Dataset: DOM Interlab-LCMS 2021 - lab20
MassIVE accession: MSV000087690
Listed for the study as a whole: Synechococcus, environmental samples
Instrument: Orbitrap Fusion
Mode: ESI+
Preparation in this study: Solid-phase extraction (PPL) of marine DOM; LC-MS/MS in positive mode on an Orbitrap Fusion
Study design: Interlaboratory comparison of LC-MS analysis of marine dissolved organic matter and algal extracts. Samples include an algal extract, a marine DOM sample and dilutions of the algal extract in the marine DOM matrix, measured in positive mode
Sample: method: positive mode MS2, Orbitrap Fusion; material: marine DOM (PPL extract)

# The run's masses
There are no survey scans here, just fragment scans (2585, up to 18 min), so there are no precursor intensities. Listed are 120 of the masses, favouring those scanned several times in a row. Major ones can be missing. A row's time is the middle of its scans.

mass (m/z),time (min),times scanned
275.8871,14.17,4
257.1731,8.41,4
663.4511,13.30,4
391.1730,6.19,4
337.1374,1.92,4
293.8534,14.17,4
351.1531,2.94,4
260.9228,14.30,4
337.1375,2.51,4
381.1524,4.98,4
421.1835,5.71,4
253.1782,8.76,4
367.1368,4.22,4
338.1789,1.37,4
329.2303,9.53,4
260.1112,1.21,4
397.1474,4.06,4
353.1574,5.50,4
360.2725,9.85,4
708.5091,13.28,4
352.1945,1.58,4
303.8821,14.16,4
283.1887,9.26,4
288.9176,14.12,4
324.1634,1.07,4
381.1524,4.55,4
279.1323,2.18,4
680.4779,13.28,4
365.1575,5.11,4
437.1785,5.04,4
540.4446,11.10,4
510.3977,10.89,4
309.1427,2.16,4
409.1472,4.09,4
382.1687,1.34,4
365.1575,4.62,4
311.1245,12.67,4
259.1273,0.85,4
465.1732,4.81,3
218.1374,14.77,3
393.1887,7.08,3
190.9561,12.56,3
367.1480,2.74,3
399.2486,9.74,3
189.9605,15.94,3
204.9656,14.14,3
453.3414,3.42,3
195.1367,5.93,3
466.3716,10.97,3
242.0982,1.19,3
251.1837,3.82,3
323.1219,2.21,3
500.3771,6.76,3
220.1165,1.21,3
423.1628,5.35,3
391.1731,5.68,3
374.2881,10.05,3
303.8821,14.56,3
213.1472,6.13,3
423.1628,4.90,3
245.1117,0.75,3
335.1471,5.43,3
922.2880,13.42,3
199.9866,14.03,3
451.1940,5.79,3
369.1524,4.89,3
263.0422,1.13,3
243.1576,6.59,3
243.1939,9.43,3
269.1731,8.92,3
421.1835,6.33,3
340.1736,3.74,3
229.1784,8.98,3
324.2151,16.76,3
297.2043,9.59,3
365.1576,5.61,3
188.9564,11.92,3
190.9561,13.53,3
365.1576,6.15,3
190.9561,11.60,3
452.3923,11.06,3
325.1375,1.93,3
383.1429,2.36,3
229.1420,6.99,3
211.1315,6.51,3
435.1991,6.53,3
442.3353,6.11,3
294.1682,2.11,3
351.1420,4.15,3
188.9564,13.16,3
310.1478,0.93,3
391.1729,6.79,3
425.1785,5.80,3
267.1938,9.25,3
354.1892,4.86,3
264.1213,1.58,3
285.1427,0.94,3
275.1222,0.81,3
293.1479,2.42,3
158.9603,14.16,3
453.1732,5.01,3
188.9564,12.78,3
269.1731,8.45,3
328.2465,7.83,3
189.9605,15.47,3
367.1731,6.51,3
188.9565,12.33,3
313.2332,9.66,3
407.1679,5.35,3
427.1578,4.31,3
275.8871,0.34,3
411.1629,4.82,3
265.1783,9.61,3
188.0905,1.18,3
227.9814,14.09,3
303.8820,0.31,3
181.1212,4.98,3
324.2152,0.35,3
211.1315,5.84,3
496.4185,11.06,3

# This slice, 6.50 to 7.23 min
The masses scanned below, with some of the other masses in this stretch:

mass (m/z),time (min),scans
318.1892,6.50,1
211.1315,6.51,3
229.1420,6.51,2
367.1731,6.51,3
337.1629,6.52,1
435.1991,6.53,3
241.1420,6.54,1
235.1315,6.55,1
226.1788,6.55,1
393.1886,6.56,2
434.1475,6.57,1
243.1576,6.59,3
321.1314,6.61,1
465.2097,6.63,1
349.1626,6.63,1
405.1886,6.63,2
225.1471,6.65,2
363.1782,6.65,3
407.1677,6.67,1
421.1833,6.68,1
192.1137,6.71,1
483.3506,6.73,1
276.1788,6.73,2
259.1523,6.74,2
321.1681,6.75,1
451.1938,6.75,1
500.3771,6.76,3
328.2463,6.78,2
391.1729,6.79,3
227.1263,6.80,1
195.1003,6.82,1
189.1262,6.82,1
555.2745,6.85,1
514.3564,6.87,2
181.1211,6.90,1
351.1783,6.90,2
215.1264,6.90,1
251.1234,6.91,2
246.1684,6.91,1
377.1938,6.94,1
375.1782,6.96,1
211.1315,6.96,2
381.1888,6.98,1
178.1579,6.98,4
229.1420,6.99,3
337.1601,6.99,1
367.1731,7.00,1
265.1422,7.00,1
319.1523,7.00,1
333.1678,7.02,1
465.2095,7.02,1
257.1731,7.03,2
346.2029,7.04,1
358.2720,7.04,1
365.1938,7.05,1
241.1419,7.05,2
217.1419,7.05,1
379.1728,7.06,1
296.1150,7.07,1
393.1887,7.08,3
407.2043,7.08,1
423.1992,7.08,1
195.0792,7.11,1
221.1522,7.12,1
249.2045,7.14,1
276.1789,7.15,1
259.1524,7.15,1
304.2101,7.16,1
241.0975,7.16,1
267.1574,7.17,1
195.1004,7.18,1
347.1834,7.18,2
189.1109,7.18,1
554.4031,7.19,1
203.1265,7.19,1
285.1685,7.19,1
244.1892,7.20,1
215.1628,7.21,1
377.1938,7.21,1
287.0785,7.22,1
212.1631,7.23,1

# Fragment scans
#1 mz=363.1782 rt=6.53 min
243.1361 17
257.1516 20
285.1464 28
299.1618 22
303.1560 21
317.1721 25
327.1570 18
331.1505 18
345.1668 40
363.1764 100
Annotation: The ion is C20H27O6+. (p = 1.00).
Peak assignments:
- 243.1361 C16H19O2+
- 257.1516 C17H21O2+
- 285.1464 C18H21O3+ loss of C2H6O3
- 299.1618 C19H23O3+ loss of CH2O2 + H2O
- 303.1560 C18H23O4+ loss of C2H4O2
- 317.1721 C19H25O4+ loss of CH2O2
- 327.1570 C20H23O4+ loss of 2 H2O
- 331.1505 C19H23O5+ loss of CH4O
- 345.1668 C20H25O5+ loss of H2O
- 363.1764 C20H27O6+ precursor

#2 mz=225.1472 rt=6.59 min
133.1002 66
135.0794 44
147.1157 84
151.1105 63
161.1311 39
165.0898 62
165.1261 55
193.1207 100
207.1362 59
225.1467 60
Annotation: The ion is C13H21O3+. (p = 1.00).
Peak assignments:
- 133.1002 C10H13+ loss of C3H8O3
- 135.0794 C9H11O+ loss of C4H10O2
- 147.1157 C11H15+ loss of C2H6O3
- 151.1105 C10H15O+ loss of C3H6O2
- 161.1311 C12H17+ loss of CH2O2 + H2O
- 165.0898 C10H13O2+ loss of C3H8O
- 165.1261 C11H17O+ loss of C2H4O2
- 193.1207 C12H17O2+ loss of CH4O
- 207.1362 C13H19O2+ loss of H2O
- 225.1467 C13H21O3+ precursor

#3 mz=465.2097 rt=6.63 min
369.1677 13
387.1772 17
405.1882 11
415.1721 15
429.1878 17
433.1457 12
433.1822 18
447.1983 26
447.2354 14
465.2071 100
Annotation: Likely formula C24H32O9 ([M+H]+, ion C24H33O9+). (p = 0.82).
Peak assignments:
- 369.1677 C22H25O5+
- 387.1772 C22H27O6+ loss of C2H6O3
- 405.1882 C22H29O7+ loss of C2H4O2
- 415.1721 C23H27O7+
- 429.1878 C24H29O7+ loss of 2 H2O
- 433.1822 C23H29O8+ loss of CH4O
- 447.1983 C24H31O8+ loss of H2O
- 465.2071 C24H33O9+ precursor

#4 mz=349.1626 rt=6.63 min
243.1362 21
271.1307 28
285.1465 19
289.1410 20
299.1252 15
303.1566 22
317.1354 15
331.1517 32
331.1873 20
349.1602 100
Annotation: The ion is C19H25O6+. (p = 1.00).
Peak assignments:
- 243.1362 C16H19O2+
- 271.1307 C17H19O3+ loss of C2H6O3
- 285.1465 C18H21O3+ loss of CH2O2 + H2O
- 289.1410 C17H21O4+ loss of C2H4O2
- 299.1252 C18H19O4+
- 303.1566 C18H23O4+ loss of CH2O2
- 317.1354 C18H21O5+ loss of CH4O
- 331.1517 C19H23O5+ loss of H2O
- 349.1602 C19H25O6+ precursor

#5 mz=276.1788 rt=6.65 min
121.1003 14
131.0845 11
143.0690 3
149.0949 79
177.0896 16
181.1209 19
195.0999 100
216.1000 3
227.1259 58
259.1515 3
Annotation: The ion is C13H26NO5+. (p = 1.00). Likely class: Fatty Acyls.
Peak assignments:
- 121.1003 C9H13+
- 131.0845 C10H11+
- 149.0949 C10H13O+
- 177.0896 C11H13O2+
- 181.1209 C11H17O2+
- 195.0999 C11H15O3+
- 227.1259 C12H19O4+

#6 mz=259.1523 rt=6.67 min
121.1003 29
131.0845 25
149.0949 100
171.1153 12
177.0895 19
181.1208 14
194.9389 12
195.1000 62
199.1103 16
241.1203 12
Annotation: Likely formula C13H22O5 ([M+H]+, ion C13H23O5+). This scan alone may not settle the call. (p = 0.92).
Ranked candidates for C13H22O5 [M+H]+:
- 0.12 dimethyl 6-oxoundecanedioate, COC(=O)CCCCC(=O)CCCCC(=O)OC
- 0.88 something else
Peak assignments:
- 121.1003 C9H13+
- 131.0845 C10H11+
- 149.0949 C10H13O+
- 177.0895 C11H13O2+
- 181.1208 C11H17O2+ loss of C2H6O3
- 195.1000 C11H15O3+

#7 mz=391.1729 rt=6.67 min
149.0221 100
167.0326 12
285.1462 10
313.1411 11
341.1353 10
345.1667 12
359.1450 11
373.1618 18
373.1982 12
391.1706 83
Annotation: The ion is C21H27O7+. (p = 1.00).
Peak assignments:
- 149.0221 C8H5O3+
- 167.0326 C8H7O4+
- 285.1462 C18H21O3+
- 313.1411 C19H21O4+ loss of C2H6O3
- 341.1353 C20H21O5+
- 345.1667 C20H25O5+ loss of CH2O2
- 359.1450 C20H23O6+ loss of CH4O
- 373.1618 C21H25O6+ loss of H2O
- 391.1706 C21H27O7+ precursor

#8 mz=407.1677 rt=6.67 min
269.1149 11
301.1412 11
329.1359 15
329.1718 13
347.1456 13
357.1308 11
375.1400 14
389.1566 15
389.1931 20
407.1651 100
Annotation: Likely formula C21H26O8 ([M+H]+, ion C21H27O8+). (p = 0.85).
Peak assignments:
- 269.1149 C17H17O3+
- 301.1412 C18H21O4+
- 329.1359 C19H21O5+ loss of C2H6O3
- 329.1718 C20H25O4+ loss of CH2O4
- 347.1456 C19H23O6+ loss of C2H4O2
- 357.1308 C20H21O6+
- 375.1400 C20H23O7+ loss of CH4O
- 389.1566 C21H25O7+ loss of H2O
- 407.1651 C21H27O8+ precursor

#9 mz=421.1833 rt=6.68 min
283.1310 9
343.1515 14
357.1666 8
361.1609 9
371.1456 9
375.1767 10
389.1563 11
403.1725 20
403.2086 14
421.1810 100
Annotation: Likely formula C22H28O8 ([M+H]+, ion C22H29O8+). (p = 0.88).
Peak assignments:
- 283.1310 C18H19O3+
- 343.1515 C20H23O5+ loss of C2H6O3
- 357.1666 C21H25O5+ loss of CH2O2 + H2O
- 361.1609 C20H25O6+ loss of C2H4O2
- 371.1456 C21H23O6+
- 375.1767 C21H27O6+ loss of CH2O2
- 389.1563 C21H25O7+ loss of CH4O
- 403.1725 C22H27O7+ loss of H2O
- 421.1810 C22H29O8+ precursor

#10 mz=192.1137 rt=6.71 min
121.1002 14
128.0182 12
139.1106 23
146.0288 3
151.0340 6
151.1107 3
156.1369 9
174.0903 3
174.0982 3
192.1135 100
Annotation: Precursor loses HCl to 156.1369. Low-mass fragments fit 156.1369 C9H18NO+, 151.1107 C10H15O+, 139.1106 C9H15O+, 121.1002 C9H13+. No formula scored well. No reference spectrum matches.

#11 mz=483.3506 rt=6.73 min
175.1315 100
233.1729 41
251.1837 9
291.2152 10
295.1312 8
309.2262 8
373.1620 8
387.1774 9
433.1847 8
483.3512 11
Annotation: Likely PPG (8), CC(O)COC(C)COC(C)COC(C)COC(C)COC(C)COC(C)COC(C)CO or a close isomer (C24H50O9, [M+H]+). (p = 0.79). Likely class: Organooxygen compounds. This scan alone may not settle the call.
Ranked candidates for C24H50O9 [M+H]+:
- 0.28 PPG (8), CC(O)COC(C)COC(C)COC(C)COC(C)COC(C)COC(C)COC(C)CO
- 0.72 something else
Peak assignments:
- 175.1315 C9H19O3+
- 233.1729 C12H25O4+
- 251.1837 C12H27O5+
- 291.2152 C15H31O5+
- 483.3512 C24H51O9+ precursor

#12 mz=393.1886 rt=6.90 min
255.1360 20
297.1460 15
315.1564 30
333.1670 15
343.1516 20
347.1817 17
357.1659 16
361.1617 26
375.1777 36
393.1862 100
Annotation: Likely formula C21H28O7 ([M+H]+, ion C21H29O7+). (p = 0.76).
Peak assignments:
- 255.1360 C17H19O2+
- 297.1460 C19H21O3+
- 315.1564 C19H23O4+ loss of C2H6O3
- 333.1670 C19H25O5+ loss of C2H4O2
- 343.1516 C20H23O5+
- 347.1817 C20H27O5+ loss of CH2O2
- 357.1659 C21H25O5+ loss of 2 H2O
- 361.1617 C20H25O6+ loss of CH4O
- 375.1777 C21H27O6+ loss of H2O
- 393.1862 C21H29O7+ precursor

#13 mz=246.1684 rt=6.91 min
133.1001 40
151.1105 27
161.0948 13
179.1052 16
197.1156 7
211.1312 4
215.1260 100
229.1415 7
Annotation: The ion is C12H24NO4+. (p = 1.00).
Peak assignments:
- 133.1001 C10H13+
- 151.1105 C10H15O+
- 161.0948 C11H13O+
- 179.1052 C11H15O2+
- 197.1156 C11H17O3+
- 211.1312 C12H19O3+ loss of H2O + NH3
- 215.1260 C11H19O4+ loss of CH5N
- 229.1415 C12H21O4+ loss of NH3

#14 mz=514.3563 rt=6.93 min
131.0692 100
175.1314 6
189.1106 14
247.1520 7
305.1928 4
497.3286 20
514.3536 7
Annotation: Best ion formula, uncertain: C24H52NO10+. (p = 0.64).
Ranked candidates for C24H48O10 [M+NH4]+:
- 0.12 CC(O)COC(C)COC(C)COC(C)COC(C)COC(C)COC(C)COC(C)C(=O)O (in silico)
- 0.88 something else
Peak assignments:
- 131.0692 C6H11O3+
- 175.1314 C9H19O3+
- 189.1106 C9H17O4+
- 247.1520 C12H23O5+
- 497.3286 C24H49O10+ loss of NH3
- 514.3536 C24H52NO10+ precursor

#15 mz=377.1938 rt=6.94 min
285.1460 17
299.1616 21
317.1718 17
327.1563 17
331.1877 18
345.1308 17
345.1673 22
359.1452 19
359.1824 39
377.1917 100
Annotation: Likely formula C21H28O6 ([M+H]+, ion C21H29O6+). (p = 0.89).
Peak assignments:
- 285.1460 C18H21O3+ loss of C3H8O3
- 299.1616 C19H23O3+ loss of C2H6O3
- 317.1718 C19H25O4+ loss of C2H4O2
- 327.1563 C20H23O4+
- 331.1877 C20H27O4+ loss of CH2O2
- 345.1673 C20H25O5+ loss of CH4O
- 359.1824 C21H27O5+ loss of H2O
- 377.1917 C21H29O6+ precursor

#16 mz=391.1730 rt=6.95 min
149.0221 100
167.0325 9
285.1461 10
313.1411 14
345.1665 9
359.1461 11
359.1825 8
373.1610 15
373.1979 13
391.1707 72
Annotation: The ion is C21H27O7+. (p = 1.00).
Peak assignments:
- 149.0221 C8H5O3+
- 167.0325 C8H7O4+
- 285.1461 C18H21O3+
- 313.1411 C19H21O4+ loss of C2H6O3
- 345.1665 C20H25O5+ loss of CH2O2
- 359.1461 C20H23O6+ loss of CH4O
- 373.1610 C21H25O6+ loss of H2O
- 391.1707 C21H27O7+ precursor

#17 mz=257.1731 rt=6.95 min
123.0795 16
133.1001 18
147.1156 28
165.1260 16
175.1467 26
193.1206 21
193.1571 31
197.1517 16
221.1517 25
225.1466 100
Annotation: The ion is C14H25O4+. (p = 1.00).
Peak assignments:
- 123.0795 C8H11O+
- 133.1001 C10H13+
- 147.1156 C11H15+
- 165.1260 C11H17O+ loss of C3H8O3
- 175.1467 C13H19+
- 193.1206 C12H17O2+
- 193.1571 C13H21O+ loss of CH2O2 + H2O
- 197.1517 C12H21O2+ loss of C2H4O2
- 221.1517 C14H21O2+ loss of 2 H2O
- 225.1466 C13H21O3+ loss of CH4O

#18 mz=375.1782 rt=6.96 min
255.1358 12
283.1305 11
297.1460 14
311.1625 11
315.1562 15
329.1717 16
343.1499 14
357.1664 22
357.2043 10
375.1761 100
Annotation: The ion is C21H27O6+. (p = 1.00).
Peak assignments:
- 255.1358 C17H19O2+
- 283.1305 C18H19O3+ loss of C3H8O3
- 297.1460 C19H21O3+ loss of C2H6O3
- 311.1625 C20H23O3+ loss of CH2O2 + H2O
- 315.1562 C19H23O4+ loss of C2H4O2
- 329.1717 C20H25O4+ loss of CH2O2
- 357.1664 C21H25O5+ loss of H2O
- 375.1761 C21H27O6+ precursor

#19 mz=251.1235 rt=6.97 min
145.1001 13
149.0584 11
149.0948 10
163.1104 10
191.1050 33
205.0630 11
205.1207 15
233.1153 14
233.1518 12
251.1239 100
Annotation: Likely formula C12H20O4 ([M+Na]+, ion C12H20NaO4+). This scan alone may not settle the call. (p = 0.82).
Peak assignments:
- 145.1001 C11H13+
- 149.0584 C9H9O2+
- 149.0948 C10H13O+
- 163.1104 C11H15O+
- 191.1050 C12H15O2+
- 251.1239 C12H20NaO4+ precursor

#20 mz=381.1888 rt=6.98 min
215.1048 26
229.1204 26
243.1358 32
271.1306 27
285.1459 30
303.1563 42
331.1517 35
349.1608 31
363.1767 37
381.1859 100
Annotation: Likely formula C20H28O7 ([M+H]+, ion C20H29O7+). (p = 0.94).
Peak assignments:
- 215.1048 C14H15O2+
- 229.1204 C15H17O2+
- 243.1358 C16H19O2+
- 271.1306 C17H19O3+
- 285.1459 C18H21O3+
- 303.1563 C18H23O4+ loss of C2H6O3
- 331.1517 C19H23O5+
- 349.1608 C19H25O6+ loss of CH4O
- 363.1767 C20H27O6+ loss of H2O
- 381.1859 C20H29O7+ precursor

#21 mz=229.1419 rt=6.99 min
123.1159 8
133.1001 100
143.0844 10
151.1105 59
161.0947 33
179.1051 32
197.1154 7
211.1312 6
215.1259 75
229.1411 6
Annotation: Comes out with scan 19, and together they fit one molecule, C12H20O4, as [M+Na]+ there and [M+H]+ here. That would make the ion C12H21O4+.
Peak assignments:
- 123.1159 C9H15+
- 133.1001 C10H13+
- 143.0844 C11H11+
- 151.1105 C10H15O+ loss of C2H6O3
- 161.0947 C11H13O+
- 179.1051 C11H15O2+
- 197.1154 C11H17O3+ loss of CH4O
- 211.1312 C12H19O3+ loss of H2O
- 215.1259 C11H19O4+ loss of CH2
- 229.1411 C12H21O4+ precursor

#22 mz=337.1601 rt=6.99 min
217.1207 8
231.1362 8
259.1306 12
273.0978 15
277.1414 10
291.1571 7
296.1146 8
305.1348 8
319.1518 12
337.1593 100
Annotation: No formula scored well. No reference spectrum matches.

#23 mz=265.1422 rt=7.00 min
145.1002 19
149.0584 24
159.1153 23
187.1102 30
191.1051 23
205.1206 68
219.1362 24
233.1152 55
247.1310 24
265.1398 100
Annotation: The ion is C15H21O4+. (p = 1.00).
Peak assignments:
- 145.1002 C11H13+
- 149.0584 C9H9O2+
- 159.1153 C12H15+
- 187.1102 C13H15O+ loss of C2H6O3
- 191.1051 C12H15O2+ loss of C3H6O2
- 205.1206 C13H17O2+ loss of C2H4O2
- 219.1362 C14H19O2+ loss of CH2O2
- 233.1152 C14H17O3+ loss of CH4O
- 247.1310 C15H19O3+ loss of H2O
- 265.1398 C15H21O4+ precursor

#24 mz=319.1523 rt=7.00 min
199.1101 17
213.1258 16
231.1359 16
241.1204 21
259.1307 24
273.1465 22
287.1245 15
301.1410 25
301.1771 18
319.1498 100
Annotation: The ion is C18H23O5+. (p = 1.00).
Peak assignments:
- 199.1101 C14H15O+
- 213.1258 C15H17O+
- 231.1359 C15H19O2+ loss of C3H4O3
- 241.1204 C16H17O2+ loss of C2H6O3
- 259.1307 C16H19O3+ loss of C2H4O2
- 273.1465 C17H21O3+ loss of CH2O2
- 301.1410 C18H21O4+ loss of H2O
- 319.1498 C18H23O5+ precursor

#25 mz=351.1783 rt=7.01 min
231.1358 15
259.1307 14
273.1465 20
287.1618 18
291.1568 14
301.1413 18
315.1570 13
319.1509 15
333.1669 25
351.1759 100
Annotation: Likely formula C19H26O6 ([M+H]+, ion C19H27O6+). (p = 0.89).
Peak assignments:
- 231.1358 C15H19O2+
- 259.1307 C16H19O3+ loss of C3H8O3
- 273.1465 C17H21O3+ loss of C2H6O3
- 287.1618 C18H23O3+ loss of CH2O2 + H2O
- 291.1568 C17H23O4+ loss of C2H4O2
- 301.1413 C18H21O4+
- 315.1570 C19H23O4+ loss of 2 H2O
- 319.1509 C18H23O5+ loss of CH4O
- 333.1669 C19H25O5+ loss of H2O
- 351.1759 C19H27O6+ precursor

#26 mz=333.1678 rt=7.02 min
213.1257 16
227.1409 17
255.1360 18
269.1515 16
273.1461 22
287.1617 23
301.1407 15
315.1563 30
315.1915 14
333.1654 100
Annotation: The ion is C19H25O5+. (p = 1.00).
Peak assignments:
- 213.1257 C15H17O+
- 227.1409 C16H19O+
- 255.1360 C17H19O2+ loss of C2H6O3
- 269.1515 C18H21O2+ loss of CH2O2 + H2O
- 273.1461 C17H21O3+ loss of C2H4O2
- 287.1617 C18H23O3+ loss of CH2O2
- 301.1407 C18H21O4+ loss of CH4O
- 315.1563 C19H23O4+ loss of H2O
- 333.1654 C19H25O5+ precursor

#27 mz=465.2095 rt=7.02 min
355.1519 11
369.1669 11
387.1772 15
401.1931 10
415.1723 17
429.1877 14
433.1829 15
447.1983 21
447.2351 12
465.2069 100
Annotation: Likely formula C24H32O9 ([M+H]+, ion C24H33O9+). (p = 0.81).
Peak assignments:
- 355.1519 C21H23O5+
- 369.1669 C22H25O5+
- 387.1772 C22H27O6+ loss of C2H6O3
- 401.1931 C23H29O6+ loss of CH2O2 + H2O
- 415.1723 C23H27O7+
- 429.1877 C24H29O7+ loss of 2 H2O
- 433.1829 C23H29O8+ loss of CH4O
- 447.1983 C24H31O8+ loss of H2O
- 465.2069 C24H33O9+ precursor

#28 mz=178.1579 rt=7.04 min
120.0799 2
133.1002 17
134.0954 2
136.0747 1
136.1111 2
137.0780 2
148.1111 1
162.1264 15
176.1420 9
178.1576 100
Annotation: Likely formula C12H19N ([M+H]+, ion C12H20N+). (p = 0.98). Likely class: Benzene and substituted derivatives.
Ranked candidates for C12H19N [M+H]+:
- 0.31 2,6-Diisopropylaniline, CC(C)c1cccc(C(C)C)c1N
- 0.69 something else
Peak assignments:
- 120.0799 C8H10N+ loss of C4H10
- 133.1002 C10H13+ loss of C2H7N
- 134.0954 C9H12N+ loss of C3H8
- 136.1111 C9H14N+ loss of C3H6
- 148.1111 C10H14N+ loss of C2H6
- 162.1264 C11H16N+ loss of CH4
- 178.1576 C12H20N+ precursor

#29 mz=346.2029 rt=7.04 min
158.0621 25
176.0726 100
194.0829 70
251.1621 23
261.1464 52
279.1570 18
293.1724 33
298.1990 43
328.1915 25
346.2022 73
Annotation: Best ion formula, uncertain: C17H32NO4S+. This scan alone may not settle the call. (p = 0.85).
Peak assignments:
- 158.0621 C7H12NOS+
- 176.0726 C7H14NO2S+
- 194.0829 C7H16NO3S+
- 251.1621 C15H23O3+
- 298.1990 C16H28NO4+ loss of CH4S
- 328.1915 C17H30NO3S+ loss of H2O
- 346.2022 C17H32NO4S+ precursor

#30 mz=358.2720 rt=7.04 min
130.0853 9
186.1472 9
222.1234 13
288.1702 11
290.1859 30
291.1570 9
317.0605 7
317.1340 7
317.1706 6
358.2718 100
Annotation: Low-mass fragments fit 130.0853 C6H12NO2+. No formula scored well. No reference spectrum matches.

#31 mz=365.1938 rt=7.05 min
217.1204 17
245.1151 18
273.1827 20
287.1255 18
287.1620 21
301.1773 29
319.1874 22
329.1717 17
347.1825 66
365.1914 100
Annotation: Likely formula C20H28O6 ([M+H]+, ion C20H29O6+). (p = 0.87).
Peak assignments:
- 217.1204 C14H17O2+
- 245.1151 C15H17O3+
- 273.1827 C18H25O2+ loss of C2H4O4
- 287.1255 C17H19O4+
- 287.1620 C18H23O3+ loss of C2H6O3
- 301.1773 C19H25O3+ loss of CH2O2 + H2O
- 319.1874 C19H27O4+ loss of CH2O2
- 329.1717 C20H25O4+ loss of 2 H2O
- 347.1825 C20H27O5+ loss of H2O
- 365.1914 C20H29O6+ precursor

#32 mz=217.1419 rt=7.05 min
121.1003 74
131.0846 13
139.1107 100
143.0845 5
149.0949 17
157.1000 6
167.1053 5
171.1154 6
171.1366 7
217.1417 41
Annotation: [M+H]+ of C11H20O4; best candidate, uncertain: 10-Methoxy-10-oxodecanoic acid, COC(=O)CCCCCCCCC(=O)O. (p = 0.56).
Ranked candidates for C11H20O4 [M+H]+:
- 0.56 10-Methoxy-10-oxodecanoic acid, COC(=O)CCCCCCCCC(=O)O
- 0.05 Undecanedioic acid, O=C(O)CCCCCCCCCC(=O)O
- 0.39 something else
Peak assignments:
- 121.1003 C9H13+
- 131.0846 C10H11+
- 139.1107 C9H15O+ loss of C2H6O3
- 149.0949 C10H13O+
- 167.1053 C10H15O2+
- 171.1366 C10H19O2+ loss of CH2O2
- 217.1417 C11H21O4+ precursor

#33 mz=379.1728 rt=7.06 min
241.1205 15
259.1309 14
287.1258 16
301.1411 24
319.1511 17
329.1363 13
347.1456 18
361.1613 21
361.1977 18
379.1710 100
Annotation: Likely formula C20H26O7 ([M+H]+, ion C20H27O7+). (p = 0.85).
Peak assignments:
- 241.1205 C16H17O2+
- 259.1309 C16H19O3+
- 287.1258 C17H19O4+ loss of C3H8O3
- 301.1411 C18H21O4+ loss of C2H6O3
- 319.1511 C18H23O5+ loss of C2H4O2
- 329.1363 C19H21O5+
- 347.1456 C19H23O6+ loss of CH4O
- 361.1613 C20H25O6+ loss of H2O
- 379.1710 C20H27O7+ precursor

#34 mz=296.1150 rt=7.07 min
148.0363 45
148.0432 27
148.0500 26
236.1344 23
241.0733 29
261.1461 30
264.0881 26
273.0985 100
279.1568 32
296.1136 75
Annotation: Precursor loses CH4O to 264.0881. No formula scored well. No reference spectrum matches.

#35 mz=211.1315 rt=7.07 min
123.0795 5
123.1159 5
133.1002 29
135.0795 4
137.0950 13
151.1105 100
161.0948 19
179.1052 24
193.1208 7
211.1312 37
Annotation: The ion is C12H19O3+. (p = 1.00).
Peak assignments:
- 123.0795 C8H11O+ loss of C4H8O2
- 123.1159 C9H15+ loss of C3H4O3
- 133.1002 C10H13+ loss of C2H6O3
- 137.0950 C9H13O+ loss of C3H6O2
- 151.1105 C10H15O+ loss of C2H4O2
- 161.0948 C11H13O+
- 179.1052 C11H15O2+ loss of CH4O
- 193.1208 C12H17O2+ loss of H2O
- 211.1312 C12H19O3+ precursor

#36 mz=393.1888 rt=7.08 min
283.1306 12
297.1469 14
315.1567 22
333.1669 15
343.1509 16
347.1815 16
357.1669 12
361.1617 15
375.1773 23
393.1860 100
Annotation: Likely formula C21H28O7 ([M+H]+, ion C21H29O7+). (p = 0.76).
Peak assignments:
- 283.1306 C18H19O3+
- 297.1469 C19H21O3+
- 315.1567 C19H23O4+ loss of C2H6O3
- 333.1669 C19H25O5+ loss of C2H4O2
- 343.1509 C20H23O5+
- 357.1669 C21H25O5+ loss of 2 H2O
- 361.1617 C20H25O6+ loss of CH4O
- 375.1773 C21H27O6+ loss of H2O
- 393.1860 C21H29O7+ precursor

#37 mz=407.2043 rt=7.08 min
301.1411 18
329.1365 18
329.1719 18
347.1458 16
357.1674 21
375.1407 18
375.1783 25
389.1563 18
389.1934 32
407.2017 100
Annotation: Likely formula C22H30O7 ([M+H]+, ion C22H31O7+). (p = 0.83). Likely class: Prenol lipids.
Peak assignments:
- 301.1411 C18H21O4+
- 329.1365 C19H21O5+
- 329.1719 C20H25O4+ loss of C2H6O3
- 347.1458 C19H23O6+ loss of C3H8O
- 357.1674 C21H25O5+
- 375.1783 C21H27O6+ loss of CH4O
- 389.1934 C22H29O6+ loss of H2O
- 407.2017 C22H31O7+ precursor

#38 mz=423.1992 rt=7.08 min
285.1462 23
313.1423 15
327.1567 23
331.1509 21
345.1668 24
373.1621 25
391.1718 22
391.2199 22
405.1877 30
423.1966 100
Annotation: Likely formula C22H30O8 ([M+H]+, ion C22H31O8+). (p = 0.83).
Peak assignments:
- 285.1462 C18H21O3+
- 327.1567 C20H23O4+
- 331.1509 C19H23O5+ loss of C3H8O3
- 345.1668 C20H25O5+ loss of C2H6O3
- 373.1621 C21H25O6+
- 391.1718 C21H27O7+ loss of CH4O
- 405.1877 C22H29O7+ loss of H2O
- 423.1966 C22H31O8+ precursor

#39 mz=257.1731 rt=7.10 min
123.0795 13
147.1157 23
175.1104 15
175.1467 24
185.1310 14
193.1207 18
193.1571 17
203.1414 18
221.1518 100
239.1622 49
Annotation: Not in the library, but it fragments like Palitantin (CCCC=CC=CC1CC(O)C(O)C(=O)C1CO) offset by +2.0157 = +H2. (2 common, 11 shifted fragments) So [M+H]+ of C14H24O4. The link is tentative.
Peak assignments:
- 147.1157 C11H15+
- 175.1467 C13H19+
- 185.1310 C14H17+
- 193.1207 C12H17O2+
- 193.1571 C13H21O+ loss of CH2O2 + H2O
- 203.1414 C14H19O+ loss of 3 H2O
- 221.1518 C14H21O2+ loss of 2 H2O
- 239.1622 C14H23O3+ loss of H2O

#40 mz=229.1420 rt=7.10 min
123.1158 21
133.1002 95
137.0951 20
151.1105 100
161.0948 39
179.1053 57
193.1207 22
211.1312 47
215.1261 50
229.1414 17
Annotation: Elutes with scan 19, and the two masses fit one molecule, C12H20O4, as [M+Na]+ there and [M+H]+ here. So this ion is probably C12H21O4+.
Peak assignments:
- 123.1158 C9H15+
- 133.1002 C10H13+
- 137.0951 C9H13O+ loss of C3H8O3
- 151.1105 C10H15O+ loss of C2H6O3
- 161.0948 C11H13O+
- 179.1053 C11H15O2+
- 193.1207 C12H17O2+ loss of 2 H2O
- 211.1312 C12H19O3+ loss of H2O
- 215.1261 C11H19O4+ loss of CH2
- 229.1414 C12H21O4+ precursor

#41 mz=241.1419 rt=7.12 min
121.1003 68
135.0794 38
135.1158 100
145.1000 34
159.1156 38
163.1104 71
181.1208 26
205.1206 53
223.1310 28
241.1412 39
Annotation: Likely formula C13H20O4 ([M+H]+, ion C13H21O4+). (p = 0.89).
Peak assignments:
- 121.1003 C9H13+
- 135.0794 C9H11O+
- 135.1158 C10H15+
- 145.1000 C11H13+
- 159.1156 C12H15+
- 163.1104 C11H15O+ loss of C2H6O3
- 181.1208 C11H17O2+ loss of C2H4O2
- 205.1206 C13H17O2+ loss of 2 H2O
- 223.1310 C13H19O3+ loss of H2O
- 241.1412 C13H21O4+ precursor

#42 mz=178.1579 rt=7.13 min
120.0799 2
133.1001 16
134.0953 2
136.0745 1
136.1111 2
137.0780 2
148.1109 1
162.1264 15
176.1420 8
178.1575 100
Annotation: Likely formula C12H19N ([M+H]+, ion C12H20N+). (p = 0.98).
Ranked candidates for C12H19N [M+H]+:
- 0.31 2,6-Diisopropylaniline, CC(C)c1cccc(C(C)C)c1N
- 0.69 something else
Peak assignments:
- 120.0799 C8H10N+ loss of C4H10
- 133.1001 C10H13+ loss of C2H7N
- 134.0953 C9H12N+ loss of C3H8
- 136.1111 C9H14N+ loss of C3H6
- 148.1109 C10H14N+ loss of C2H6
- 162.1264 C11H16N+ loss of CH4
- 178.1575 C12H20N+ precursor

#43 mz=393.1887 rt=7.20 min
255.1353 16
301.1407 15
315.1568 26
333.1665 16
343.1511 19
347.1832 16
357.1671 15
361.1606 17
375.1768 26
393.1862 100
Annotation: Likely formula C21H28O7 ([M+H]+, ion C21H29O7+). (p = 0.83).
Peak assignments:
- 255.1353 C17H19O2+
- 301.1407 C18H21O4+ loss of C3H8O3
- 315.1568 C19H23O4+ loss of C2H6O3
- 333.1665 C19H25O5+ loss of C2H4O2
- 343.1511 C20H23O5+
- 347.1832 C20H27O5+ loss of CH2O2
- 357.1671 C21H25O5+ loss of 2 H2O
- 361.1606 C20H25O6+ loss of CH4O
- 375.1768 C21H27O6+ loss of H2O
- 393.1862 C21H29O7+ precursor

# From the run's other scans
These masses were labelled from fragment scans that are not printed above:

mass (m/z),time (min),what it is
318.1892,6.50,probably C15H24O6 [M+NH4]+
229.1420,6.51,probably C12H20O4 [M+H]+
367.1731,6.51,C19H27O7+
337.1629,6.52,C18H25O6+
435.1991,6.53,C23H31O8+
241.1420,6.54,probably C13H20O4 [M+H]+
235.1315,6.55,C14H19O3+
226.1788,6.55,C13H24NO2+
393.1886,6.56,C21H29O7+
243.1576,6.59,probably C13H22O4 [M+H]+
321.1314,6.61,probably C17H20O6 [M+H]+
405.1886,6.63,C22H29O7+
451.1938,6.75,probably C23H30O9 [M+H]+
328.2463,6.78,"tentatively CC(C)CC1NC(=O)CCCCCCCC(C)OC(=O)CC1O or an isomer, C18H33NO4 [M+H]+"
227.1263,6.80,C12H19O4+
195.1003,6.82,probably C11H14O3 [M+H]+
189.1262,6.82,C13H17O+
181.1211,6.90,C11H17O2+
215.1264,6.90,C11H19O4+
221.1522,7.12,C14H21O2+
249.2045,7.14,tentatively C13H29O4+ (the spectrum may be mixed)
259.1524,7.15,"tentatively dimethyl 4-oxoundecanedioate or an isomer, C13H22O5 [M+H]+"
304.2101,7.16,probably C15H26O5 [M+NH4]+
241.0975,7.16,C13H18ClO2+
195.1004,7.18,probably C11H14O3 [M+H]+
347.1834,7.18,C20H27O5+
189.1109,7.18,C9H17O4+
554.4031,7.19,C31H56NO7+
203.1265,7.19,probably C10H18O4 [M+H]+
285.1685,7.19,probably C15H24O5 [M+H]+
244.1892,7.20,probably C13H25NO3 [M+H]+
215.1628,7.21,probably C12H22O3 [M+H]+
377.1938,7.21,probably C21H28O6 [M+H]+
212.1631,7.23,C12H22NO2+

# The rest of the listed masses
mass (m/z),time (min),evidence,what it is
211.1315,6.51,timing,probably [M+H-H2O]+ of the molecule that gives 229.1420 (C12H20O4)
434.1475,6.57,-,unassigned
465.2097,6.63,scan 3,probably C24H32O9 [M+H]+
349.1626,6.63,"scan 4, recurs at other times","C19H25O6+ (perhaps background, or a peak's tail)"
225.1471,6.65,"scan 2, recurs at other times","C13H21O3+ (perhaps background, or a peak's tail)"
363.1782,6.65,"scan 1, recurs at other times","C20H27O6+ (perhaps background, or a peak's tail)"
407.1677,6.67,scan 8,probably C21H26O8 [M+H]+
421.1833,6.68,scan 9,probably C22H28O8 [M+H]+
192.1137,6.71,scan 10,unassigned
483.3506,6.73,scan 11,"likely PPG (8) or an isomer, C24H50O9 [M+H]+, usually a lab contaminant"
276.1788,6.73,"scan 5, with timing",probably [M+NH4]+ of the molecule that gives 259.1523 (C13H22O5)
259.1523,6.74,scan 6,probably C13H22O5 [M+H]+
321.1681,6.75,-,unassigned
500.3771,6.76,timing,"probably [M+NH4]+ of the molecule that gives 483.3506 (likely PPG (8) or an isomer), usually a lab contaminant"
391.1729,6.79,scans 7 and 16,C21H27O7+
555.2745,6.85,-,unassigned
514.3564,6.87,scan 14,tentatively C24H52NO10+
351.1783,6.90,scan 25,probably C19H26O6 [M+H]+
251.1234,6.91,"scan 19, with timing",probably [M+Na]+ of the molecule that gives 229.1420 (C12H20O4)
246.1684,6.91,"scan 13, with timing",probably [M+NH4]+ of the molecule that gives 229.1420 (C12H20O4)
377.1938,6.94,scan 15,probably C21H28O6 [M+H]+
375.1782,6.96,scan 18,C21H27O6+
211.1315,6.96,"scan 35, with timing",probably [M+H-H2O]+ of the molecule that gives 229.1420 (C12H20O4)
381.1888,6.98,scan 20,probably C20H28O7 [M+H]+
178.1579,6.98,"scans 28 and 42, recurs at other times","probably C12H19N [M+H]+ (perhaps background, or a peak's tail)"
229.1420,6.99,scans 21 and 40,probably C12H20O4 [M+H]+
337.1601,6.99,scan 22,unassigned
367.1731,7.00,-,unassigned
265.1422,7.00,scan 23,C15H21O4+
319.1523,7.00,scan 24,C18H23O5+
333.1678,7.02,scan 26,C19H25O5+
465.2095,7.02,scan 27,probably C24H32O9 [M+H]+
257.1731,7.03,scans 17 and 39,probably C14H24O4 [M+H]+
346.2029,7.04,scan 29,tentatively C17H32NO4S+
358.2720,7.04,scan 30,unassigned
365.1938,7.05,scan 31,probably C20H28O6 [M+H]+
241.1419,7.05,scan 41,probably C13H20O4 [M+H]+
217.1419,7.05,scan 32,"tentatively 10-Methoxy-10-oxodecanoic acid, C11H20O4 [M+H]+, usually a lab contaminant"
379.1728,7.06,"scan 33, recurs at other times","probably C20H26O7 [M+H]+ (perhaps background, or a peak's tail)"
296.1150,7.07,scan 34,unassigned
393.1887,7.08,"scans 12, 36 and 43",probably C21H28O7 [M+H]+
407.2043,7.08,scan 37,probably C22H30O7 [M+H]+
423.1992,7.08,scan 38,probably C22H30O8 [M+H]+
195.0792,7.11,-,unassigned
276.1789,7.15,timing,probably [M+NH4]+ of the molecule that gives 259.1524 (tentatively dimethyl 4-oxoundecanedioate or an isomer)
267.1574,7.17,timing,probably [M+H-H2O]+ of the molecule that gives 285.1685 (C15H24O5)
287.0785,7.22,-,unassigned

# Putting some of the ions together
- At 6.51 min, 2 masses probably come from one molecule, C12H20O4: 229.1420 [M+H]+ and 211.1315 [M+H-H2O]+.
- At 6.73 min, 2 masses probably come from one molecule, likely PPG (8) or an isomer (C24H50O9), usually a lab contaminant: 483.3506 [M+H]+ and 500.3771 [M+NH4]+.
- At 6.74 min, 2 masses probably come from one molecule, C13H22O5: 259.1523 [M+H]+ and 276.1788 [M+NH4]+.
- At 6.99 min, 4 masses probably come from one molecule, C12H20O4: 229.1420 [M+H]+, 251.1234 [M+Na]+, 246.1684 [M+NH4]+ and 211.1315 [M+H-H2O]+.
- At 7.15 min, 2 masses probably come from one molecule, tentatively dimethyl 4-oxoundecanedioate or an isomer (C13H22O5): 259.1524 [M+H]+ and 276.1789 [M+NH4]+.
- At 7.19 min, 2 masses probably come from one molecule, C15H24O5: 285.1685 [M+H]+ and 267.1574 [M+H-H2O]+.